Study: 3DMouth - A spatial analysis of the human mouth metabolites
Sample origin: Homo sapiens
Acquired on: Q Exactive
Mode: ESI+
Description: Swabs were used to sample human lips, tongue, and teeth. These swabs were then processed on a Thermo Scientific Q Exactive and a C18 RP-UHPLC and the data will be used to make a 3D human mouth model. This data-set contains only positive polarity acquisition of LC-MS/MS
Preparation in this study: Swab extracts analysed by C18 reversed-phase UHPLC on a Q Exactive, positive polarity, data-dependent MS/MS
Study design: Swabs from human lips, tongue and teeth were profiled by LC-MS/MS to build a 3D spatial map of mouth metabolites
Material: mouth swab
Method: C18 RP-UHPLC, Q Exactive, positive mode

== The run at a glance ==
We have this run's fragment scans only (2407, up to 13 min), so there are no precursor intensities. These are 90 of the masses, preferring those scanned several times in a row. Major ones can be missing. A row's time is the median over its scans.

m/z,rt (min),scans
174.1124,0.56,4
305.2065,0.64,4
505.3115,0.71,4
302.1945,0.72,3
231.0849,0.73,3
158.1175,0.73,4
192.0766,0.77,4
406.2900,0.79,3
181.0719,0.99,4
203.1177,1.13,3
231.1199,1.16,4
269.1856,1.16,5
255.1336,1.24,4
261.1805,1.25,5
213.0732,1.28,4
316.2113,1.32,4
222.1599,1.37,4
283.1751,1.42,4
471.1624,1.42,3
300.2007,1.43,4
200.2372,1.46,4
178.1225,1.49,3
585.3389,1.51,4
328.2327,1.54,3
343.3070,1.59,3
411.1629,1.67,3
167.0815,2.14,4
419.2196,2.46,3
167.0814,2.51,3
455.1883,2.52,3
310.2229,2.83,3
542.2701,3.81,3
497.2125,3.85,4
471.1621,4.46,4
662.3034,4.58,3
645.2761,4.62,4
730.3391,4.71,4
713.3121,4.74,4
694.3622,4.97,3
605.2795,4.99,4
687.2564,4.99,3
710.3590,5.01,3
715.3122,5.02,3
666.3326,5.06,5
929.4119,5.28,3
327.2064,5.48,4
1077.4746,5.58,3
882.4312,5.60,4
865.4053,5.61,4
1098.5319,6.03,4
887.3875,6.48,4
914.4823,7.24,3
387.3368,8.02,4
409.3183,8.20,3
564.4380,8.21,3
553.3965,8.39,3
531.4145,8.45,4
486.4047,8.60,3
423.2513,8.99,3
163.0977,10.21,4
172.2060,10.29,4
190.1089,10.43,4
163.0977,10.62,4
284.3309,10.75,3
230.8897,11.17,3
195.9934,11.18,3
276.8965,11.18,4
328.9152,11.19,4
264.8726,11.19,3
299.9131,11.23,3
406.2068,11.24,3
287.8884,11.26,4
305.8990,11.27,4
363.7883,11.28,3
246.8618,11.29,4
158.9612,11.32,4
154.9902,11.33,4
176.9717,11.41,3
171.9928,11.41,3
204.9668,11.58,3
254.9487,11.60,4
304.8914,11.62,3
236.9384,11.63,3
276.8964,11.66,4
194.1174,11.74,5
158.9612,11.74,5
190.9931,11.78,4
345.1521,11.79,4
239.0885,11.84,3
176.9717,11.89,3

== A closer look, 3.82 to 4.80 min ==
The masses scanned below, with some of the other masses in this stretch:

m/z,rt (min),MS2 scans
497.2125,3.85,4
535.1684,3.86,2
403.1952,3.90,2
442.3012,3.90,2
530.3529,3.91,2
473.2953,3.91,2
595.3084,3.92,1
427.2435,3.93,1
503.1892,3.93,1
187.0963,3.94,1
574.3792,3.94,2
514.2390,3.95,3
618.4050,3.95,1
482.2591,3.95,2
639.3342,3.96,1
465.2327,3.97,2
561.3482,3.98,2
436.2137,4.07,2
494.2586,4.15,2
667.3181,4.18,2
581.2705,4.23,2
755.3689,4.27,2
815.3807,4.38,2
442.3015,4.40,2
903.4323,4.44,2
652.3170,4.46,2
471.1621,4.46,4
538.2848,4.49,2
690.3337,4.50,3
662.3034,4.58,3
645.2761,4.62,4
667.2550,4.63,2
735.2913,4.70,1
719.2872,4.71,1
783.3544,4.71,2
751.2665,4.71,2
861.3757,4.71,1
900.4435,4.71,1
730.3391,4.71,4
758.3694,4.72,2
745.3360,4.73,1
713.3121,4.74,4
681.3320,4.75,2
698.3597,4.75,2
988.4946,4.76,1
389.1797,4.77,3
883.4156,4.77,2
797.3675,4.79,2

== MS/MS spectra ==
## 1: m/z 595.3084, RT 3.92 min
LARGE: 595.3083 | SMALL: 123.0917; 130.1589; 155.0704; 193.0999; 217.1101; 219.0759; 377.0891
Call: Composition C26H52KO12+; not identified further. This ion alone may not settle the call.

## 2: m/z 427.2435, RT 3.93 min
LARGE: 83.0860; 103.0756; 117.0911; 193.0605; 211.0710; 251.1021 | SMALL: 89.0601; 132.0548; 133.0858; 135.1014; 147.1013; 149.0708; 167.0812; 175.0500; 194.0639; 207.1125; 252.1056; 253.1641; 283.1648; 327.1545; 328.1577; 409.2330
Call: Tentative composition C21H35N2O7+. Confidence 0.81.
Peak formulas, by exact mass:
m/z 83.0860 C6H11+
m/z 89.0601 C4H9O2+
m/z 103.0756 C5H11O2+
m/z 117.0911 C6H13O2+
m/z 133.0858 C6H13O3+
m/z 135.1014 C6H15O3+
m/z 147.1013 C7H15O3+
m/z 149.0708 C8H9N2O+
m/z 167.0812 C8H11N2O2+
m/z 175.0500 C9H7N2O2+
m/z 193.0605 C9H9N2O3+
m/z 207.1125 C11H15N2O2+
m/z 211.0710 C9H11N2O4+
m/z 251.1021 C12H15N2O4+
m/z 253.1641 C11H25O6+
m/z 283.1648 C14H23N2O4+
m/z 327.1545 C15H23N2O6+
m/z 409.2330 C21H33N2O6+ (loss of H2O)

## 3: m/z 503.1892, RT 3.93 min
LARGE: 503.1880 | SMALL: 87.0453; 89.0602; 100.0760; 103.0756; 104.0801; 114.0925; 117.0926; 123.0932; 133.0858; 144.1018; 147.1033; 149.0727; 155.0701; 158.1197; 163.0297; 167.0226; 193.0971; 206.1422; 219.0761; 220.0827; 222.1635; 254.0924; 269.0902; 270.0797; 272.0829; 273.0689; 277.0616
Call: C21H36KO11+; most likely C21H36O11 as [M+K]+. No structure assigned. This ion alone may not settle the call. Confidence 0.86.
Peak formulas, by exact mass:
m/z 87.0453 C4H7O2+
m/z 89.0602 C4H9O2+
m/z 103.0756 C5H11O2+
m/z 117.0926 C6H13O2+
m/z 133.0858 C6H13O3+
m/z 147.1033 C7H15O3+
m/z 149.0727 C8H14K+
m/z 269.0902 C9H17O9+
m/z 273.0689 C17H14KO+
m/z 503.1880 precursor

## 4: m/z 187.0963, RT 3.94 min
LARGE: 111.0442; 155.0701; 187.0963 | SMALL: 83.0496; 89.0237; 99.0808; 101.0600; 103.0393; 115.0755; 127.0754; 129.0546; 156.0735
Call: C9H15O4+; most likely C9H14O4 as [M+H]+. No structure assigned. Confidence 0.75.
Peak formulas, by exact mass:
m/z 83.0496 C5H7O+
m/z 89.0237 C3H5O3+ (loss of C6H10O)
m/z 99.0808 C6H11O+ (loss of C3H4O3)
m/z 101.0600 C5H9O2+ (loss of C4H6O2)
m/z 103.0393 C4H7O3+ (loss of C5H8O)
m/z 111.0442 C6H7O2+ (loss of C3H8O2)
m/z 115.0755 C6H11O2+ (loss of C3H4O2)
m/z 127.0754 C7H11O2+ (loss of C2H4O2)
m/z 129.0546 C6H9O3+ (loss of C3H6O)
m/z 187.0963 precursor

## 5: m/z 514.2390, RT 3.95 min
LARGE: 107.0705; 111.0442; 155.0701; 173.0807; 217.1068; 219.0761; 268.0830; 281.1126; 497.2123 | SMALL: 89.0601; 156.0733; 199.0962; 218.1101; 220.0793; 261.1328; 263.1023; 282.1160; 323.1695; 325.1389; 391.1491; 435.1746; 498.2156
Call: Tentative composition C23H36N3O10+. Confidence 0.53.
Peak formulas, by exact mass:
m/z 89.0601 C4H9O2+
m/z 107.0705 C4H11O3+
m/z 111.0442 C6H7O2+
m/z 199.0962 C10H15O4+
m/z 217.1068 C10H17O5+
m/z 219.0761 C11H11N2O3+
m/z 263.1023 C13H15N2O4+
m/z 268.0830 C12H14NO6+
m/z 281.1126 C13H17N2O5+
m/z 323.1695 C14H27O8+
m/z 325.1389 C15H21N2O6+
m/z 435.1746 C21H27N2O8+
m/z 497.2123 C23H33N2O10+ (loss of NH3)

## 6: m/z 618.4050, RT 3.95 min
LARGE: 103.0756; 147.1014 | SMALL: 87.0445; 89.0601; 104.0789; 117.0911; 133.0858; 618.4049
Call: [M+NH4]+ of C28H56O13; best candidate, uncertain: C=CCOCCOCCOCCOCCOCCOCCOCCOCCOCCOCCOCCOCCOC. Confidence 0.56.
Peak formulas, by exact mass:
m/z 87.0445 C4H7O2+
m/z 89.0601 C4H9O2+
m/z 103.0756 C5H11O2+
m/z 117.0911 C6H13O2+
m/z 133.0858 C6H13O3+
m/z 147.1014 C7H15O3+
m/z 618.4049 precursor
Candidates for C28H56O13 [M+NH4]+, with the chance of each:
56% C=CCOCCOCCOCCOCCOCCOCCOCCOCCOCCOCCOCCOCCOC
5% COCCOCCOCCOCCOCCOCCOCCOCCOCCOCCOCCOC1CCCCO1
3% C=COCCCOCCOCCOCCOCCOCCOCCOCCOCCOCCOCCOCCOC
36% not listed

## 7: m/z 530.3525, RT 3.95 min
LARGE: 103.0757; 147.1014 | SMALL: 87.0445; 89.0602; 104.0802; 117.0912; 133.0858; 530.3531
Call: [M+NH4]+ of C24H48O11; best candidate, uncertain: C=CCOCCOCCOCCOCCOCCOCCOCCOCCOCCOCCOC. Confidence 0.55.
Peak formulas, by exact mass:
m/z 87.0445 C4H7O2+
m/z 89.0602 C4H9O2+
m/z 103.0757 C5H11O2+
m/z 117.0912 C6H13O2+
m/z 133.0858 C6H13O3+
m/z 147.1014 C7H15O3+
m/z 530.3531 precursor
Candidates for C24H48O11 [M+NH4]+, with the chance of each:
55% C=CCOCCOCCOCCOCCOCCOCCOCCOCCOCCOCCOC
3% C=COCCCOCCOCCOCCOCCOCCOCCOCCOCCOCCOC
42% not listed

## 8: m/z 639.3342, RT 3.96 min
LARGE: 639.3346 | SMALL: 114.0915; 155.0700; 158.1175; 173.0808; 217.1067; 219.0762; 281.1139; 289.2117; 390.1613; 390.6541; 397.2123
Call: Appears at about the same time as scan 6, and together they fit one molecule, C28H56O13, as [M+NH4]+ there and [M+K]+ here. That would make the ion C28H56KO13+.

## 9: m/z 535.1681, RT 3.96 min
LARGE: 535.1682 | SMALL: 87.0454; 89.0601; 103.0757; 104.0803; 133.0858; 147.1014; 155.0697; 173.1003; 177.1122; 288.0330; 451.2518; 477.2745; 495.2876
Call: Candidate ion formulas, none certain: C22H31O15+, score 0.62. Top candidate: [M+H]+ of C22H30O15. Under C22H31O15+: peaks explained: 177.1122 C8H17O4+, 147.1014 C7H15O3+, 133.0858 C6H13O3+, 103.0757 C5H11O2+, 89.0601 C4H9O2+, 87.0454 C4H7O2+. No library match.

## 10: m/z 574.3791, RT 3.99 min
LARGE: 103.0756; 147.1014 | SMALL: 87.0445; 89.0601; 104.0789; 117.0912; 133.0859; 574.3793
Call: [M+NH4]+ of C26H52O12; best candidate, uncertain: C=CCOCCOCCOCCOCCOCCOCCOCCOCCOCCOCCOCCOC. Confidence 0.50.
Peak formulas, by exact mass:
m/z 87.0445 C4H7O2+
m/z 89.0601 C4H9O2+
m/z 103.0756 C5H11O2+
m/z 117.0912 C6H13O2+
m/z 133.0859 C6H13O3+
m/z 147.1014 C7H15O3+
m/z 574.3793 precursor
Candidates for C26H52O12 [M+NH4]+, with the chance of each:
50% C=CCOCCOCCOCCOCCOCCOCCOCCOCCOCCOCCOCCOC
6% COCCOCCOCCOCCOCCOCCOCCOCCOCCOCCOC1CCCCO1
5% COCCOCCOCCOCCOCCOCCOCCOCCOCCOCCC(=O)OC(C)(C)C
39% not listed

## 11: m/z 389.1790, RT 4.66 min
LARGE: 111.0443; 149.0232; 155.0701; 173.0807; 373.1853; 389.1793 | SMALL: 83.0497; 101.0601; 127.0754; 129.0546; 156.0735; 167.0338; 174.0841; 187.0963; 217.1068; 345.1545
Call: [M+H]+ of C18H28O9; best candidate, uncertain: 1,4,7,14,17-pentaoxacyclotricosane-8,13,18,23-tetrone, O=C1CCCCC(=O)OCCOC(=O)CCCCC(=O)OCCOCCO1. Confidence 0.64.
Peak formulas, by exact mass:
m/z 83.0497 C5H7O+
m/z 101.0601 C5H9O2+
m/z 111.0443 C6H7O2+
m/z 127.0754 C7H11O2+
m/z 129.0546 C6H9O3+
m/z 149.0232 C8H5O3+
m/z 167.0338 C8H7O4+
m/z 187.0963 C9H15O4+
m/z 217.1068 C10H17O5+
m/z 345.1545 C16H25O8+ (loss of C2H4O)
m/z 389.1793 precursor
Candidates for C18H28O9 [M+H]+, with the chance of each:
64% 1,4,7,14,17-pentaoxacyclotricosane-8,13,18,23-tetrone, O=C1CCCCC(=O)OCCOC(=O)CCCCC(=O)OCCOCCO1
36% not listed

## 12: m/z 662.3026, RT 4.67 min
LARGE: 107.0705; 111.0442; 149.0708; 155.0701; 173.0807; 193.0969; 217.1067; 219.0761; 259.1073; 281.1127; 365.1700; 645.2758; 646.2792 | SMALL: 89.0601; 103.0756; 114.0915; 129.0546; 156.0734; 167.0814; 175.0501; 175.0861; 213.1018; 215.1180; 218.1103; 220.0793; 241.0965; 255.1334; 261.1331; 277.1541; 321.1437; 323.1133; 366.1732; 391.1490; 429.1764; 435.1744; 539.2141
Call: Tentative composition C31H44N5O11+. Confidence 0.63.
Peak formulas, by exact mass:
m/z 89.0601 C4H9O2+
m/z 103.0756 C5H11O2+
m/z 107.0705 C4H11O3+
m/z 111.0442 C6H7O2+
m/z 114.0915 C6H12NO+
m/z 129.0546 C6H9O3+
m/z 149.0708 C8H9N2O+
m/z 167.0814 C8H11N2O2+
m/z 175.0501 C9H7N2O2+
m/z 193.0969 C10H13N2O2+
m/z 215.1180 C13H15N2O+
m/z 217.1067 C10H17O5+
m/z 219.0761 C11H11N2O3+
m/z 645.2758 C31H41N4O11+ (loss of NH3)

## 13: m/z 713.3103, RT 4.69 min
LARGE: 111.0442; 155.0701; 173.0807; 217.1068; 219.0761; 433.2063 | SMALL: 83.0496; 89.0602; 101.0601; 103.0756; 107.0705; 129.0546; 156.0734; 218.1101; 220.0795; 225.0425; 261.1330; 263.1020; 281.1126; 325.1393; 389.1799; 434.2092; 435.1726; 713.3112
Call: Low-mass fragments fit 107.0705 C4H11O3+, 89.0602 C4H9O2+. Formula: undetermined. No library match.

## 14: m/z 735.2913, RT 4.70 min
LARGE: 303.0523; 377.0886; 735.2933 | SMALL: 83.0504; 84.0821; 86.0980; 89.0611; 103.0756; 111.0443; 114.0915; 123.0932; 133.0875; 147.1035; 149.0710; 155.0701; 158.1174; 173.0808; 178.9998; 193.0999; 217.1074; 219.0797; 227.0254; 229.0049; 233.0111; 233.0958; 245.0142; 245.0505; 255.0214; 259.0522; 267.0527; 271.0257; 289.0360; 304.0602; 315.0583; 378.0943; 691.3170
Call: Low-mass fragments fit 123.0932 C7H11N2+, 89.0611 C4H9O2+, 86.0980 C5H12N+, 84.0821 C5H10N+. Commonly read as 89.0611 (polyethylene glycol unit), though other structures fit. Formula: undetermined. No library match.

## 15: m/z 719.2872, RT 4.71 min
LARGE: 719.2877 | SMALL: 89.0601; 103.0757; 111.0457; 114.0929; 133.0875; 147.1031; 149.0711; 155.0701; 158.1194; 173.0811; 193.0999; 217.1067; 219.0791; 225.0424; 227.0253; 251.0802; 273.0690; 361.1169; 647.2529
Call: Tentative composition C31H52KO16+. This ion alone may not settle the call. Confidence 0.59.
Peak formulas, by exact mass:
m/z 89.0601 C4H9O2+
m/z 103.0757 C5H11O2+
m/z 111.0457 C6H7O2+
m/z 133.0875 C6H13O3+
m/z 147.1031 C7H15O3+
m/z 193.0999 C10H18KO+
m/z 217.1067 C10H17O5+
m/z 225.0424 C10H9O6+
m/z 227.0253 C15H8K+
m/z 361.1169 C15H21O10+
m/z 647.2529 C31H44KO12+
m/z 719.2877 precursor

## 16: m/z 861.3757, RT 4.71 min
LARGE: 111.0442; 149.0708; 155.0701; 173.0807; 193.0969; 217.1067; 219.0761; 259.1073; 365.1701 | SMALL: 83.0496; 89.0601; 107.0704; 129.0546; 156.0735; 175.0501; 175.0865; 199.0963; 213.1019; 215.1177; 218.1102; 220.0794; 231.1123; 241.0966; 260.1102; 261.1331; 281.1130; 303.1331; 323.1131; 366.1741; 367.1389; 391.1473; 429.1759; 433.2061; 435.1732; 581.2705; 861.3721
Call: Low-mass fragments fit 107.0704 C4H11O3+, 89.0601 C4H9O2+. Formula: undetermined. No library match.

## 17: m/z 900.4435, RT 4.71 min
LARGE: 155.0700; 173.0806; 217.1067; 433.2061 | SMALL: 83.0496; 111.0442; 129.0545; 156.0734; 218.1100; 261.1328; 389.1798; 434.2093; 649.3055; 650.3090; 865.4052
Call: C40H70NO21+; most likely C40H66O21 as [M+NH4]+. No structure assigned. Confidence 0.85.
Peak formulas, by exact mass:
m/z 83.0496 C5H7O+
m/z 111.0442 C6H7O2+
m/z 129.0545 C6H9O3+
m/z 217.1067 C10H17O5+
m/z 261.1328 C12H21O6+
m/z 649.3055 C30H49O15+
m/z 865.4052 C40H65O20+ (loss of H2O + NH3)

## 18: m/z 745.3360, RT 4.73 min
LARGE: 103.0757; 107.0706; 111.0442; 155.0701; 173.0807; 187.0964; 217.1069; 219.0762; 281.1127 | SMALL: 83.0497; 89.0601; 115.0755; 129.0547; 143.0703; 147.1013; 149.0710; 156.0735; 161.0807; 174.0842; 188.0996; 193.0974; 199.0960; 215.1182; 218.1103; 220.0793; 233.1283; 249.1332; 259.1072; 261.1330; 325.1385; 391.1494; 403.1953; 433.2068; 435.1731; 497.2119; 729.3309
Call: Low-mass fragments fit 107.0706 C4H11O3+, 89.0601 C4H9O2+. Commonly read as 89.0601 (polyethylene glycol unit), though other structures fit. Candidate ion formulas, none certain: C42H53N2O6S2+, score 0.33. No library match.

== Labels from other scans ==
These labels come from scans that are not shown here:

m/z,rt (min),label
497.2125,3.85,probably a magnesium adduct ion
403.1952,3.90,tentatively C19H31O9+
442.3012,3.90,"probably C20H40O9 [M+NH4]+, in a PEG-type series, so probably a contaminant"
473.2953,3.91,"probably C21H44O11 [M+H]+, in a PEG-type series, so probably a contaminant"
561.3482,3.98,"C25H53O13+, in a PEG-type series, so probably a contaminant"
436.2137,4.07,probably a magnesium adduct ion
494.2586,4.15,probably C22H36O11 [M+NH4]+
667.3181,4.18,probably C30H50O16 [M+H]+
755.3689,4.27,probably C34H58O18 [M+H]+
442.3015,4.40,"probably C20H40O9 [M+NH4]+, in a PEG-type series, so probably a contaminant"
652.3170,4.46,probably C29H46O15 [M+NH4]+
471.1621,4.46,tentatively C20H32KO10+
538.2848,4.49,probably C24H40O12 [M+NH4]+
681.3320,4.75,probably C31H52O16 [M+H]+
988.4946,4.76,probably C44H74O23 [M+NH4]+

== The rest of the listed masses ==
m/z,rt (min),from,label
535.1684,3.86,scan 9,no label
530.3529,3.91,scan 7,"tentatively C=CCOCCOCCOCCOCCOCCOCCOCCOCCOCCOCCOC, C24H48O11 [M+NH4]+, usually a lab contaminant"
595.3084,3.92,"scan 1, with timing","probably [M+K]+ of the molecule that gives 574.3792 (tentatively C=CCOCCOCCOCCOCCOCCOCCOCCOCCOCCOCCOCCOC), usually a lab contaminant"
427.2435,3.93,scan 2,tentatively C21H35N2O7+
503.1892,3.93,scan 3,probably C21H36O11 [M+K]+
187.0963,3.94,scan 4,probably C9H14O4 [M+H]+
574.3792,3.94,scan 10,"tentatively C=CCOCCOCCOCCOCCOCCOCCOCCOCCOCCOCCOCCOC, C26H52O12 [M+NH4]+, usually a lab contaminant"
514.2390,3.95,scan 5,tentatively C23H36N3O10+
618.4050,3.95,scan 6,"tentatively C=CCOCCOCCOCCOCCOCCOCCOCCOCCOCCOCCOCCOCCOC, C28H56O13 [M+NH4]+, usually a lab contaminant"
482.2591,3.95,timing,probably [M+NH4]+ of the molecule that gives 503.1892 (C21H36O11)
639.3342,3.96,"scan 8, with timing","probably [M+K]+ of the molecule that gives 618.4050 (tentatively C=CCOCCOCCOCCOCCOCCOCCOCCOCCOCCOCCOCCOCCOC), usually a lab contaminant"
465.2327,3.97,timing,probably [M+H]+ of the molecule that gives 503.1892 (C21H36O11)
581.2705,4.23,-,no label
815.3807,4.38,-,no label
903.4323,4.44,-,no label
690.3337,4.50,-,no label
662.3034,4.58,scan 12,tentatively C31H44N5O11+
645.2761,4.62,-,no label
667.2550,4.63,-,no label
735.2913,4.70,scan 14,no label
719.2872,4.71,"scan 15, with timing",probably [M+K]+ of the molecule that gives 681.3320 (C31H52O16)
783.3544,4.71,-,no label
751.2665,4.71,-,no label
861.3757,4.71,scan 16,no label
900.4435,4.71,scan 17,probably C40H66O21 [M+NH4]+
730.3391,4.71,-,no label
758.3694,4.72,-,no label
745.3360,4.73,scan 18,no label
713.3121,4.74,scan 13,no label
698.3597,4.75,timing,probably [M+NH4]+ of the molecule that gives 681.3320 (C31H52O16)
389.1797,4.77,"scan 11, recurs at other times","tentatively 1,4,7,14,17-pentaoxacyclotricosane-8,13,18,23-tetrone, C18H28O9 [M+H]+, usually a lab contaminant (perhaps background, or a peak's tail)"
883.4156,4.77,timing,probably [M+H]+ of the molecule that gives 900.4435 (C40H66O21)
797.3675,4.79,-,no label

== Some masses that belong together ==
- At 3.93 min, 3 masses probably come from one molecule, C21H36O11: 503.1892 [M+K]+, 465.2327 [M+H]+ and 482.2591 [M+NH4]+.
- At 3.94 min, 2 masses probably come from one molecule, tentatively C=CCOCCOCCOCCOCCOCCOCCOCCOCCOCCOCCOCCOC (C26H52O12), usually a lab contaminant: 574.3792 [M+NH4]+ and 595.3084 [M+K]+.
- At 3.95 min, 2 masses probably come from one molecule, tentatively C=CCOCCOCCOCCOCCOCCOCCOCCOCCOCCOCCOCCOCCOC (C28H56O13), usually a lab contaminant: 618.4050 [M+NH4]+ and 639.3342 [M+K]+.
- At 4.71 min, 2 masses probably come from one molecule, C40H66O21: 900.4435 [M+NH4]+ and 883.4156 [M+H]+.
- At 4.75 min, 3 masses probably come from one molecule, C31H52O16: 681.3320 [M+H]+, 698.3597 [M+NH4]+ and 719.2872 [M+K]+.